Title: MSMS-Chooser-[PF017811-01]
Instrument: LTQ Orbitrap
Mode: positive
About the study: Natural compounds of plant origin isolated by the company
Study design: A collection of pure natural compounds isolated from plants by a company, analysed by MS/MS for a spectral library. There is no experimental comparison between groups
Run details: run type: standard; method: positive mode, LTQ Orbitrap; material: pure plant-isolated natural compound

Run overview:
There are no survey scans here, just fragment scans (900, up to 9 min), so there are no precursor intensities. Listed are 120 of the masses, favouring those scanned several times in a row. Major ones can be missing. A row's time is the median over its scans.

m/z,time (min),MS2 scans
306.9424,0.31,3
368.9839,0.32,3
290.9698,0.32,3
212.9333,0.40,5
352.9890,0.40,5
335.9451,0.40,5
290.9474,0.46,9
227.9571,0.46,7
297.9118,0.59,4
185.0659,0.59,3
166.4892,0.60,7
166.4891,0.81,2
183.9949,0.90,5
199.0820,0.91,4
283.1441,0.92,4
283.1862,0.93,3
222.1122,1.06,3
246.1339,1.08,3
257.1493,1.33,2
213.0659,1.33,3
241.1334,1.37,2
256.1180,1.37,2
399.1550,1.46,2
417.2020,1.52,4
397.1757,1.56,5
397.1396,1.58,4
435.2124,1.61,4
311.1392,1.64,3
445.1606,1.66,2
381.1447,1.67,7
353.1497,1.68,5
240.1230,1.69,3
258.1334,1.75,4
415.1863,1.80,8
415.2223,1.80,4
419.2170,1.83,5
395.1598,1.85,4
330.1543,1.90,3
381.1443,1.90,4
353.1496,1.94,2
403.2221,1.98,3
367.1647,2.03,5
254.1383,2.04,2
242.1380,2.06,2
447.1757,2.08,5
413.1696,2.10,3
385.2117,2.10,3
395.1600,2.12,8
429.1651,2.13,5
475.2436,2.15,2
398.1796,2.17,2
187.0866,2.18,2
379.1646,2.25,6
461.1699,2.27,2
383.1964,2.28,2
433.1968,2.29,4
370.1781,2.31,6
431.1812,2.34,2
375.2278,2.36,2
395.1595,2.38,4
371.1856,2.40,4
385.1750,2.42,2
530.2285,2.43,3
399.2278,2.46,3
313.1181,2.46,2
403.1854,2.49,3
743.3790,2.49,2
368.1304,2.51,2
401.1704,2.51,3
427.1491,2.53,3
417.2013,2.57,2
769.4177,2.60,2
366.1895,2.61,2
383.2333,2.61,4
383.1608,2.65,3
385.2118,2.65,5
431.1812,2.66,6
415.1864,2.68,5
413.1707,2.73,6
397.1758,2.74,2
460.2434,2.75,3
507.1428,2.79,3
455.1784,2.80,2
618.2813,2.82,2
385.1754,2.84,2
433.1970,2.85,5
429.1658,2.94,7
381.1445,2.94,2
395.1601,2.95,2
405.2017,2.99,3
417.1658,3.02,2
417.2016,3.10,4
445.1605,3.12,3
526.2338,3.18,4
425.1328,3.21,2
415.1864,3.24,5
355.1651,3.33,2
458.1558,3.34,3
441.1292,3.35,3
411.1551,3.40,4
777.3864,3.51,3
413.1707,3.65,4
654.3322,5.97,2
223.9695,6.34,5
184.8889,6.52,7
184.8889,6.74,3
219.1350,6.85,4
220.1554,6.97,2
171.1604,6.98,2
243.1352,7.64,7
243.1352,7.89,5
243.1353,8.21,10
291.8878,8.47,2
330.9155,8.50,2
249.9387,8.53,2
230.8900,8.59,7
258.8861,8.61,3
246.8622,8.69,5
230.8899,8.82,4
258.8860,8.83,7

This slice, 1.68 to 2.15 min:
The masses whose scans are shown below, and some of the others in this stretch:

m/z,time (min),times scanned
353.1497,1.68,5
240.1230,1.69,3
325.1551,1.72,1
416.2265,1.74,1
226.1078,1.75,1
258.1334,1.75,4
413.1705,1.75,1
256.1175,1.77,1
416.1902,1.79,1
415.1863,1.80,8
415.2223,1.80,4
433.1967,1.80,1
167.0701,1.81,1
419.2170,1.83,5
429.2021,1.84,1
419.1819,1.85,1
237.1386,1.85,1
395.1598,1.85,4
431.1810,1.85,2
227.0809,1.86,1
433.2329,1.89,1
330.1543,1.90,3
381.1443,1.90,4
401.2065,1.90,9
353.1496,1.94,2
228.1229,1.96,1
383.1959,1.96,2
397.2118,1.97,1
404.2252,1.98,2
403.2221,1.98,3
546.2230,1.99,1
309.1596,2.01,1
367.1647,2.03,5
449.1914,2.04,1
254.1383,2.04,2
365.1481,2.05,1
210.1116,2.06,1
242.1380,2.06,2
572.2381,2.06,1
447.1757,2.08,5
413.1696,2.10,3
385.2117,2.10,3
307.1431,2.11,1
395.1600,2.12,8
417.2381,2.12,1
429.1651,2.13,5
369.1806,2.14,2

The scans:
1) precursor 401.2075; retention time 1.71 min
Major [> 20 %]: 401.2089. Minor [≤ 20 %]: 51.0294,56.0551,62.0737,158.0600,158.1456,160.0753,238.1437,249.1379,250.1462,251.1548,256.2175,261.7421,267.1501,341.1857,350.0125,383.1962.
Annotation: Ion formula probably C22H29N2O5+. Estimated probability 0.69.
Assigned peaks:
- 158.0600: C10H8NO+
- 160.0753: C10H10NO+
- 238.1437: C13H20NO3+ (loss of C9H9NO2)
- 249.1379: C17H17N2+ (loss of C5H12O5)
- 250.1462: C17H18N2+•
- 251.1548: C17H19N2+ (loss of C5H10O5)
- 256.2175: C19H28+•
- 267.1501: C17H19N2O+ (loss of C5H10O4)
- 341.1857: C20H25N2O3+ (loss of C2H4O2)
- 383.1962: C22H27N2O4+ (loss of H2O)
- 401.2089: C22H29N2O5+ (precursor)
Structure candidates for C22H28N2O5 [M+H]+, most likely first:
- CCC1CN2CCC3(O)C(=Nc4cccc(O)c43)C2CC1C(=CCO)C(=O)OC: 14%
- CCC1C[N+]2([O-])CCC3(C(=O)Nc4ccccc43)C2CC1C(=COC)C(=O)OC: 9%
- COc1ccc2nccc(C(OC(C)=O)C3CC4CCN3CC4(O)C(C)O)c2c1: 8%
- something else: 69%

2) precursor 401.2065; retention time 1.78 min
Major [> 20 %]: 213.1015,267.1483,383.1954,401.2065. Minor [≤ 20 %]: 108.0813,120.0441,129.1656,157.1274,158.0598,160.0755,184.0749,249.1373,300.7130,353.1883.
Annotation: The ion is C22H29N2O5+. Estimated probability 0.98.
Assigned peaks:
- 120.0441: C7H6NO+
- 158.0598: C10H8NO+
- 160.0755: C10H10NO+
- 184.0749: C12H10NO+
- 213.1015: C13H13N2O+ (loss of C9H16O4)
- 267.1483: C17H19N2O+ (loss of C5H10O4)
- 383.1954: C22H27N2O4+ (loss of H2O)
- 401.2065: C22H29N2O5+ (precursor)

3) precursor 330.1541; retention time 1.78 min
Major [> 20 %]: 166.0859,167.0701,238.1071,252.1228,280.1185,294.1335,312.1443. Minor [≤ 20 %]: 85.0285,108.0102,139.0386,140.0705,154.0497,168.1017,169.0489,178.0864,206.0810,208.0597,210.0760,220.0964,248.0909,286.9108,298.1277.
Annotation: Ion formula probably C15H24NO7+. Estimated probability 0.68.
Assigned peaks:
- 85.0285: C4H5O2+
- 139.0386: C7H7O3+ (loss of C8H17NO4)
- 140.0705: C7H10NO2+ (loss of C8H14O5)
- 154.0497: C7H8NO3+ (loss of C8H16O4)
- 166.0859: C9H12NO2+ (loss of C6H12O5)
- 167.0701: C9H11O3+ (loss of C6H13NO4)
- 168.1017: C9H14NO2+ (loss of C6H10O5)
- 169.0489: C8H9O4+ (loss of C7H15NO3)
- 178.0864: C10H12NO2+ (loss of C5H12O5)
- 210.0760: C10H12NO4+ (loss of C5H12O3)
- 220.0964: C12H14NO3+
- 238.1071: C12H16NO4+ (loss of C3H8O3)
- 248.0909: C13H14NO4+
- 252.1228: C13H18NO4+ (loss of C2H6O3)
- 280.1185: C14H18NO5+
- 294.1335: C15H20NO5+ (loss of 2 H2O)
- 298.1277: C14H20NO6+ (loss of CH4O)
- 312.1443: C15H22NO6+ (loss of H2O)

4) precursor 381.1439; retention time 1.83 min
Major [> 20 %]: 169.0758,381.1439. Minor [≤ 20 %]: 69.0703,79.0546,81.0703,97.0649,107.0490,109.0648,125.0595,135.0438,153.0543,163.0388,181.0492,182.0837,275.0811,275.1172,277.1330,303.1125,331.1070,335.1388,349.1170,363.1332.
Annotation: Ion C21H21N2O5+, likely [M+H]+ of C21H20N2O5; structure open. Estimated probability 0.86.
Assigned peaks:
- 69.0703: C5H9+
- 79.0546: C6H7+
- 81.0703: C6H9+
- 97.0649: C6H9O+
- 107.0490: C7H7O+
- 109.0648: C7H9O+
- 125.0595: C7H9O2+
- 135.0438: C8H7O2+
- 153.0543: C8H9O3+
- 163.0388: C9H7O3+
- 169.0758: C11H9N2+
- 181.0492: C9H9O4+
- 275.0811: C17H11N2O2+ (loss of C4H10O3)
- 275.1172: C18H15N2O+ (loss of C3H6O4)
- 277.1330: C18H17N2O+ (loss of C3H4O4)
- 303.1125: C19H15N2O2+ (loss of C2H6O3)
- 331.1070: C20H15N2O3+
- 335.1388: C20H19N2O3+ (loss of CH2O2)
- 349.1170: C20H17N2O4+ (loss of CH4O)
- 363.1332: C21H19N2O4+ (loss of H2O)
- 381.1439: C21H21N2O5+ (precursor)

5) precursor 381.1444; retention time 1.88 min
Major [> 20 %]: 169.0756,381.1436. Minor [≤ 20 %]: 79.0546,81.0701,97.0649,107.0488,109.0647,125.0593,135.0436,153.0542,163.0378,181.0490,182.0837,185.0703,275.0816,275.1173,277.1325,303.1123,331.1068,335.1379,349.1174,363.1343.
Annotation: Ion C21H21N2O5+, likely [M+H]+ of C21H20N2O5; structure open. Estimated probability 0.86.
Assigned peaks:
- 79.0546: C6H7+
- 81.0701: C6H9+
- 97.0649: C6H9O+
- 107.0488: C7H7O+
- 109.0647: C7H9O+
- 125.0593: C7H9O2+
- 135.0436: C8H7O2+
- 153.0542: C8H9O3+
- 169.0756: C11H9N2+
- 181.0490: C9H9O4+
- 182.0837: C12H10N2+•
- 185.0703: C11H9N2O+ (loss of C10H12O4)
- 275.0816: C17H11N2O2+ (loss of C4H10O3)
- 275.1173: C18H15N2O+ (loss of C3H6O4)
- 277.1325: C18H17N2O+ (loss of C3H4O4)
- 303.1123: C19H15N2O2+ (loss of C2H6O3)
- 331.1068: C20H15N2O3+
- 335.1379: C20H19N2O3+ (loss of CH2O2)
- 349.1174: C20H17N2O4+ (loss of CH4O)
- 363.1343: C21H19N2O4+ (loss of H2O)
- 381.1436: C21H21N2O5+ (precursor)

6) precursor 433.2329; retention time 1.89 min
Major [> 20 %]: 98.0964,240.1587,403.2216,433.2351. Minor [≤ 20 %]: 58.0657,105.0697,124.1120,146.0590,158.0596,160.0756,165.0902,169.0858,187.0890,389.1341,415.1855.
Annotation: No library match. Ranked ion formulas (unconfirmed): C23H33N2O6+, score 0.48. Neutral losses: CH2O to 403.2216. Low-mass fragments fit 124.1120 C8H14N+, 98.0964 C6H12N+, 58.0657 C3H8N+.

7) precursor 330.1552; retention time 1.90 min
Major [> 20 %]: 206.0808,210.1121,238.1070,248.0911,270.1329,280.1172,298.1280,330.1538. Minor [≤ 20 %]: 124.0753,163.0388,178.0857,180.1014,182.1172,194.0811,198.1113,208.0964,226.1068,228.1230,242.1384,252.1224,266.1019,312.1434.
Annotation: Ion C15H24NO7+, likely [M+H]+ of C15H23NO7; structure open. Estimated probability 0.86.
Assigned peaks:
- 124.0753: C7H10NO+
- 163.0388: C9H7O3+
- 178.0857: C10H12NO2+ (loss of C5H12O5)
- 180.1014: C10H14NO2+ (loss of C5H10O5)
- 182.1172: C10H16NO2+ (loss of C5H8O5)
- 194.0811: C10H12NO3+ (loss of C5H12O4)
- 208.0964: C11H14NO3+ (loss of C4H10O4)
- 210.1121: C11H16NO3+ (loss of C4H8O4)
- 226.1068: C11H16NO4+ (loss of C4H8O3)
- 228.1230: C11H18NO4+ (loss of C4H6O3)
- 238.1070: C12H16NO4+ (loss of C3H8O3)
- 242.1384: C12H20NO4+ (loss of C3H4O3)
- 248.0911: C13H14NO4+
- 252.1224: C13H18NO4+ (loss of C2H6O3)
- 266.1019: C13H16NO5+
- 270.1329: C13H20NO5+ (loss of C2H4O2)
- 280.1172: C14H18NO5+
- 298.1280: C14H20NO6+ (loss of CH4O)
- 312.1434: C15H22NO6+ (loss of H2O)
- 330.1538: C15H24NO7+ (precursor)

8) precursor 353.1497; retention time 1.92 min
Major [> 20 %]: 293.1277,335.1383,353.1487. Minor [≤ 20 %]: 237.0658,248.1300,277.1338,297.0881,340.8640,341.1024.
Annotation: The ion is C20H21N2O4+. Estimated probability 0.97.
Assigned peaks:
- 293.1277: C18H17N2O2+ (loss of C2H4O2)
- 335.1383: C20H19N2O3+ (loss of H2O)
- 353.1487: C20H21N2O4+ (precursor)
Structure candidates for C20H20N2O4 [M+H]+, most likely first:
- Nareline, CC=C1C2CC3C4=Nc5ccccc5C4(C2C(=O)OC)C2C(O)ON3C12: 28%
- Cyclopiamide B, CC(CC(=O)O)N1C(=O)c2c(cc3cccc4c3c2C(=O)N4C)C1(C)C: 8%
- something else: 64%

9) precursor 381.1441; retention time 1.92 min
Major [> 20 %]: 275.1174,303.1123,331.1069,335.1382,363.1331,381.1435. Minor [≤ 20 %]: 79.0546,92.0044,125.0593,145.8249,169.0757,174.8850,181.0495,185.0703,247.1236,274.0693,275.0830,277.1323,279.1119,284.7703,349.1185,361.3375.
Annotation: Ion C21H21N2O5+, likely [M+H]+ of C21H20N2O5; structure open. Estimated probability 0.96.
Assigned peaks:
- 79.0546: C6H7+
- 125.0593: C7H9O2+
- 169.0757: C11H9N2+
- 181.0495: C9H9O4+
- 185.0703: C11H9N2O+ (loss of C10H12O4)
- 247.1236: C17H15N2+ (loss of C4H6O5)
- 275.1174: C18H15N2O+ (loss of C3H6O4)
- 277.1323: C18H17N2O+ (loss of C3H4O4)
- 279.1119: C17H15N2O2+ (loss of C4H6O3)
- 303.1123: C19H15N2O2+ (loss of C2H6O3)
- 331.1069: C20H15N2O3+
- 335.1382: C20H19N2O3+ (loss of CH2O2)
- 349.1185: C20H17N2O4+ (loss of CH4O)
- 363.1331: C21H19N2O4+ (loss of H2O)
- 381.1435: C21H21N2O5+ (precursor)

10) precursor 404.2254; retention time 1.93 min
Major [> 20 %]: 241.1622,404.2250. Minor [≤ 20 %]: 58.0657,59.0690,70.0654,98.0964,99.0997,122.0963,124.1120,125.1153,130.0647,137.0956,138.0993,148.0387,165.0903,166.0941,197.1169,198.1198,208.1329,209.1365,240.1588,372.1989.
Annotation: Ion C22H31N2O5+, likely [M+H]+ of C22H30N2O5; structure open. The selected precursor is its M+1 isotope peak. Estimated probability 0.73.

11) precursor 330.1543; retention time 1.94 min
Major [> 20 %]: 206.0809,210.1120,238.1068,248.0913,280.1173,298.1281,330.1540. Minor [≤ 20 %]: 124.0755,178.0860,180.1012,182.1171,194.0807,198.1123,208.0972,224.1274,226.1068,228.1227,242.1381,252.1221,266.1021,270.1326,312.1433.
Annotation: Ion C15H24NO7+, likely [M+H]+ of C15H23NO7; structure open. Estimated probability 0.86.
Assigned peaks:
- 124.0755: C7H10NO+
- 178.0860: C10H12NO2+ (loss of C5H12O5)
- 180.1012: C10H14NO2+ (loss of C5H10O5)
- 182.1171: C10H16NO2+ (loss of C5H8O5)
- 194.0807: C10H12NO3+ (loss of C5H12O4)
- 198.1123: C10H16NO3+ (loss of C5H8O4)
- 208.0972: C11H14NO3+ (loss of C4H10O4)
- 210.1120: C11H16NO3+ (loss of C4H8O4)
- 224.1274: C12H18NO3+ (loss of C3H6O4)
- 226.1068: C11H16NO4+ (loss of C4H8O3)
- 228.1227: C11H18NO4+ (loss of C4H6O3)
- 238.1068: C12H16NO4+ (loss of C3H8O3)
- 242.1381: C12H20NO4+ (loss of C3H4O3)
- 248.0913: C13H14NO4+
- 252.1221: C13H18NO4+ (loss of C2H6O3)
- 266.1021: C13H16NO5+
- 270.1326: C13H20NO5+ (loss of C2H4O2)
- 280.1173: C14H18NO5+
- 298.1281: C14H20NO6+ (loss of CH4O)
- 312.1433: C15H22NO6+ (loss of H2O)
- 330.1540: C15H24NO7+ (precursor)

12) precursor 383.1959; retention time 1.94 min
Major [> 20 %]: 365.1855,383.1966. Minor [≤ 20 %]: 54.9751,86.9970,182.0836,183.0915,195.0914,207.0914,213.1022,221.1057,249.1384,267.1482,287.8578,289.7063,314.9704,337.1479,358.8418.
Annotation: Ion C22H27N2O4+, likely [M+H]+ of C22H26N2O4; structure open. Estimated probability 0.76.
Assigned peaks:
- 183.0915: C12H11N2+
- 195.0914: C13H11N2+ (loss of C9H16O4)
- 207.0914: C14H11N2+ (loss of C8H16O4)
- 213.1022: C13H13N2O+ (loss of C9H14O3)
- 249.1384: C17H17N2+ (loss of C5H10O4)
- 267.1482: C17H19N2O+ (loss of C5H8O3)
- 365.1855: C22H25N2O3+ (loss of H2O)
- 383.1966: C22H27N2O4+ (precursor)

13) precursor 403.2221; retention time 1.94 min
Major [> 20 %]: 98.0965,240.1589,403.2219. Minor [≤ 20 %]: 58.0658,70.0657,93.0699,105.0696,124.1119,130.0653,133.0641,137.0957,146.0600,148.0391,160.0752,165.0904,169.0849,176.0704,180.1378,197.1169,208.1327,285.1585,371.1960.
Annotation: Ion C22H31N2O5+, likely [M+H]+ of C22H30N2O5; structure open. Estimated probability 0.82.
Assigned peaks:
- 58.0658: C3H8N+
- 98.0965: C6H12N+
- 124.1119: C8H14N+
- 148.0391: C8H6NO2+
- 165.0904: C10H13O2+
- 197.1169: C11H17O3+
- 208.1327: C12H18NO2+ (loss of C10H13NO3)
- 240.1589: C13H22NO3+ (loss of C9H9NO2)
- 403.2219: C22H31N2O5+ (precursor)

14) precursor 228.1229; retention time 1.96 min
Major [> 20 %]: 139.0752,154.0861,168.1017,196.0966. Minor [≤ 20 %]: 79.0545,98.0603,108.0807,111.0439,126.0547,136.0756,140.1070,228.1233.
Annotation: The ion is C11H18NO4+. Estimated probability 1.00.
Assigned peaks:
- 111.0439: C6H7O2+ (loss of C5H11NO2)
- 126.0547: C6H8NO2+ (loss of C5H10O2)
- 139.0752: C8H11O2+ (loss of C3H7NO2)
- 154.0861: C8H12NO2+ (loss of C3H6O2)
- 168.1017: C9H14NO2+ (loss of C2H4O2)
- 196.0966: C10H14NO3+ (loss of CH4O)
- 228.1233: C11H18NO4+ (precursor)

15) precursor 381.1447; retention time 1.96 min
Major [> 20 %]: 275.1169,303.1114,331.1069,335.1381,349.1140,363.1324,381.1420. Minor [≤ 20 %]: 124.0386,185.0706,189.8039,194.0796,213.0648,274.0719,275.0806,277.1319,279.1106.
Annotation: Ion C21H21N2O5+, likely [M+H]+ of C21H20N2O5; structure open. Estimated probability 0.97.
Assigned peaks:
- 124.0386: C6H6NO2+
- 185.0706: C11H9N2O+ (loss of C10H12O4)
- 213.0648: C12H9N2O2+ (loss of C9H12O3)
- 274.0719: C14H12NO5+ (loss of C7H9N)
- 275.0806: C17H11N2O2+ (loss of C4H10O3)
- 275.1169: C18H15N2O+ (loss of C3H6O4)
- 303.1114: C19H15N2O2+ (loss of C2H6O3)
- 331.1069: C20H15N2O3+
- 335.1381: C20H19N2O3+ (loss of CH2O2)
- 363.1324: C21H19N2O4+ (loss of H2O)
- 381.1420: C21H21N2O5+ (precursor)

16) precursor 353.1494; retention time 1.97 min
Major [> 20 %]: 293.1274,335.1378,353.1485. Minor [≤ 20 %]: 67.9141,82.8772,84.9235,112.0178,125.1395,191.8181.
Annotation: The ion is C20H21N2O4+. Estimated probability 0.96.
Assigned peaks:
- 293.1274: C18H17N2O2+ (loss of C2H4O2)
- 335.1378: C20H19N2O3+ (loss of H2O)
- 353.1485: C20H21N2O4+ (precursor)
Structure candidates for C20H20N2O4 [M+H]+, most likely first:
- Cyclopiamide B, CC(CC(=O)O)N1C(=O)c2c(cc3cccc4c3c2C(=O)N4C)C1(C)C: 22%
- something else: 78%

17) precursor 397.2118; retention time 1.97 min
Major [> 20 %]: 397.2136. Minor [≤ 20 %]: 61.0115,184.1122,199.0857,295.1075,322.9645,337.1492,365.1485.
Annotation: Ion formula probably C23H29N2O4+. Estimated probability 0.66.
Assigned peaks:
- 184.1122: C13H14N+
- 199.0857: C12H11N2O+ (loss of C11H18O3)
- 295.1075: C17H15N2O3+ (loss of C6H14O)
- 397.2136: C23H29N2O4+ (precursor)

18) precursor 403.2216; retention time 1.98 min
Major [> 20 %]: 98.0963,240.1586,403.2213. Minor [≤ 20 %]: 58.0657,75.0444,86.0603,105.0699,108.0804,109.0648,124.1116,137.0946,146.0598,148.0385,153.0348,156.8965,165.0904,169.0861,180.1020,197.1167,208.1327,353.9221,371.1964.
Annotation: Ion C22H31N2O5+, likely [M+H]+ of C22H30N2O5; structure open. Estimated probability 0.82.
Assigned peaks:
- 58.0657: C3H8N+
- 98.0963: C6H12N+
- 124.1116: C8H14N+
- 148.0385: C8H6NO2+
- 165.0904: C10H13O2+
- 197.1167: C11H17O3+
- 208.1327: C12H18NO2+ (loss of C10H13NO3)
- 240.1586: C13H22NO3+ (loss of C9H9NO2)
- 403.2213: C22H31N2O5+ (precursor)

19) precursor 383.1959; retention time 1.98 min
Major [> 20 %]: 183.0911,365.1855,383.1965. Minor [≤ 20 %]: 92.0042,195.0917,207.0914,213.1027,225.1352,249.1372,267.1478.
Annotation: Ion C22H27N2O4+, likely [M+H]+ of C22H26N2O4; structure open. Estimated probability 0.77.
Assigned peaks:
- 183.0911: C12H11N2+
- 195.0917: C13H11N2+ (loss of C9H16O4)
- 207.0914: C14H11N2+ (loss of C8H16O4)
- 213.1027: C13H13N2O+ (loss of C9H14O3)
- 225.1352: C12H19NO3+•
- 249.1372: C17H17N2+ (loss of C5H10O4)
- 267.1478: C17H19N2O+ (loss of C5H8O3)
- 365.1855: C22H25N2O3+ (loss of H2O)
- 383.1965: C22H27N2O4+ (precursor)

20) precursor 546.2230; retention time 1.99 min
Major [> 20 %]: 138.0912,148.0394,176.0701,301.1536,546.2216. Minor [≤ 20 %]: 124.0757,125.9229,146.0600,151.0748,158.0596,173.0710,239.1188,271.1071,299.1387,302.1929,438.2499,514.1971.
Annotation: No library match. Ranked ion formulas (unconfirmed): C26H38NNaO8P+, score 0.22. Neutral losses: CH4O to 514.1971. Low-mass fragments fit 138.0912 C8H12NO+, 124.0757 C7H10NO+.

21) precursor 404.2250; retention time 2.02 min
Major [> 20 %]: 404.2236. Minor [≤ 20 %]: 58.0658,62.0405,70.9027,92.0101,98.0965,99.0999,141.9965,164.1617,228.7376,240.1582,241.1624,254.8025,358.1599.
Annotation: Ion formula probably C22H31N2O5+. The selected precursor is its M+1 isotope peak.

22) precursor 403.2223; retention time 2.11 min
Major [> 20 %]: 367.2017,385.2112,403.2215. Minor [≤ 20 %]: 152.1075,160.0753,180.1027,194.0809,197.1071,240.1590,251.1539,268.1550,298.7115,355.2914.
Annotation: The ion is C22H31N2O5+. Estimated probability 0.96.
Assigned peaks:
- 152.1075: C9H14NO+
- 160.0753: C10H10NO+
- 180.1027: C10H14NO2+
- 194.0809: C10H12NO3+
- 197.1071: C13H13N2+
- 240.1590: C13H22NO3+ (loss of C9H9NO2)
- 251.1539: C17H19N2+ (loss of C5H12O5)
- 268.1550: C14H22NO4+ (loss of C8H9NO)
- 367.2017: C22H27N2O3+ (loss of 2 H2O)
- 385.2112: C22H29N2O4+ (loss of H2O)
- 403.2215: C22H31N2O5+ (precursor)
Structure candidates for C22H30N2O5 [M+H]+, most likely first:
- CCC1C[N+]2([O-])CCC3(Nc4ccccc4C3O)C2CC1C(=COC)C(=O)OC (in silico): 10%
- CCC1CN2CC(O)C3(Nc4ccccc4C3O)C2CC1C(=COC)C(=O)OC (in silico): 3%
- something else: 87%

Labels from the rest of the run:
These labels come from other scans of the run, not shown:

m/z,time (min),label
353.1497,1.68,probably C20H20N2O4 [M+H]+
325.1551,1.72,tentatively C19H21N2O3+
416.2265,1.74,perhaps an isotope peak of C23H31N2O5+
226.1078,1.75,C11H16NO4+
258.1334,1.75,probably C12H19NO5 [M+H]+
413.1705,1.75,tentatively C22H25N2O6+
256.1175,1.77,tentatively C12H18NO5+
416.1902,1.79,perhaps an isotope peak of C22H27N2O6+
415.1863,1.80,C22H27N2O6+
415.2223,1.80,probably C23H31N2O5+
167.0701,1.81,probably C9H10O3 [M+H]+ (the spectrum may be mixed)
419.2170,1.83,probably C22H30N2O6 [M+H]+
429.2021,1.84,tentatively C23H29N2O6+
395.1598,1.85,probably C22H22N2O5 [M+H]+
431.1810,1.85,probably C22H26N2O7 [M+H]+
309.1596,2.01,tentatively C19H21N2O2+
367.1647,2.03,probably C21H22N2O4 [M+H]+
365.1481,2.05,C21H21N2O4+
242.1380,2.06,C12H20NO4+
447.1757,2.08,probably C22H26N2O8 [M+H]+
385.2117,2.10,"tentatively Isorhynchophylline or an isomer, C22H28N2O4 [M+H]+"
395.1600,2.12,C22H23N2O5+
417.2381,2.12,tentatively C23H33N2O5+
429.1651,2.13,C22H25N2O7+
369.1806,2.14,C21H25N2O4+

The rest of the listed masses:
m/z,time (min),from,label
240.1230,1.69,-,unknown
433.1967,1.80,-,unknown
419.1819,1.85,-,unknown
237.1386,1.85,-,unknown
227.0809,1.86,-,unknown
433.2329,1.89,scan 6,unknown
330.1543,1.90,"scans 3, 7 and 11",probably C15H23NO7 [M+H]+
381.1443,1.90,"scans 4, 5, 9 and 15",probably C21H20N2O5 [M+H]+
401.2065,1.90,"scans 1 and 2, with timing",probably [M+H-H2O]+ of the molecule that gives 419.2170 (C22H30N2O6)
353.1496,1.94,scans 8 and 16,C20H21N2O4+
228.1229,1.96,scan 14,C11H18NO4+
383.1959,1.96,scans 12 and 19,probably C22H26N2O4 [M+H]+
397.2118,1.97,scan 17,tentatively C23H29N2O4+
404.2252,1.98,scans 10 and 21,perhaps an isotope peak of C22H31N2O5+
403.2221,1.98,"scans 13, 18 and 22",probably C22H30N2O5 [M+H]+
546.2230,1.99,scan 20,unknown
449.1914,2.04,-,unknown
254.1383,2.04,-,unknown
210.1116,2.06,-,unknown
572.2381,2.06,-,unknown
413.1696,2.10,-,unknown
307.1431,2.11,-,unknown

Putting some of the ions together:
- At 1.83 min, 2 masses probably come from one molecule, C22H30N2O6: 419.2170 [M+H]+ and 401.2065 [M+H-H2O]+.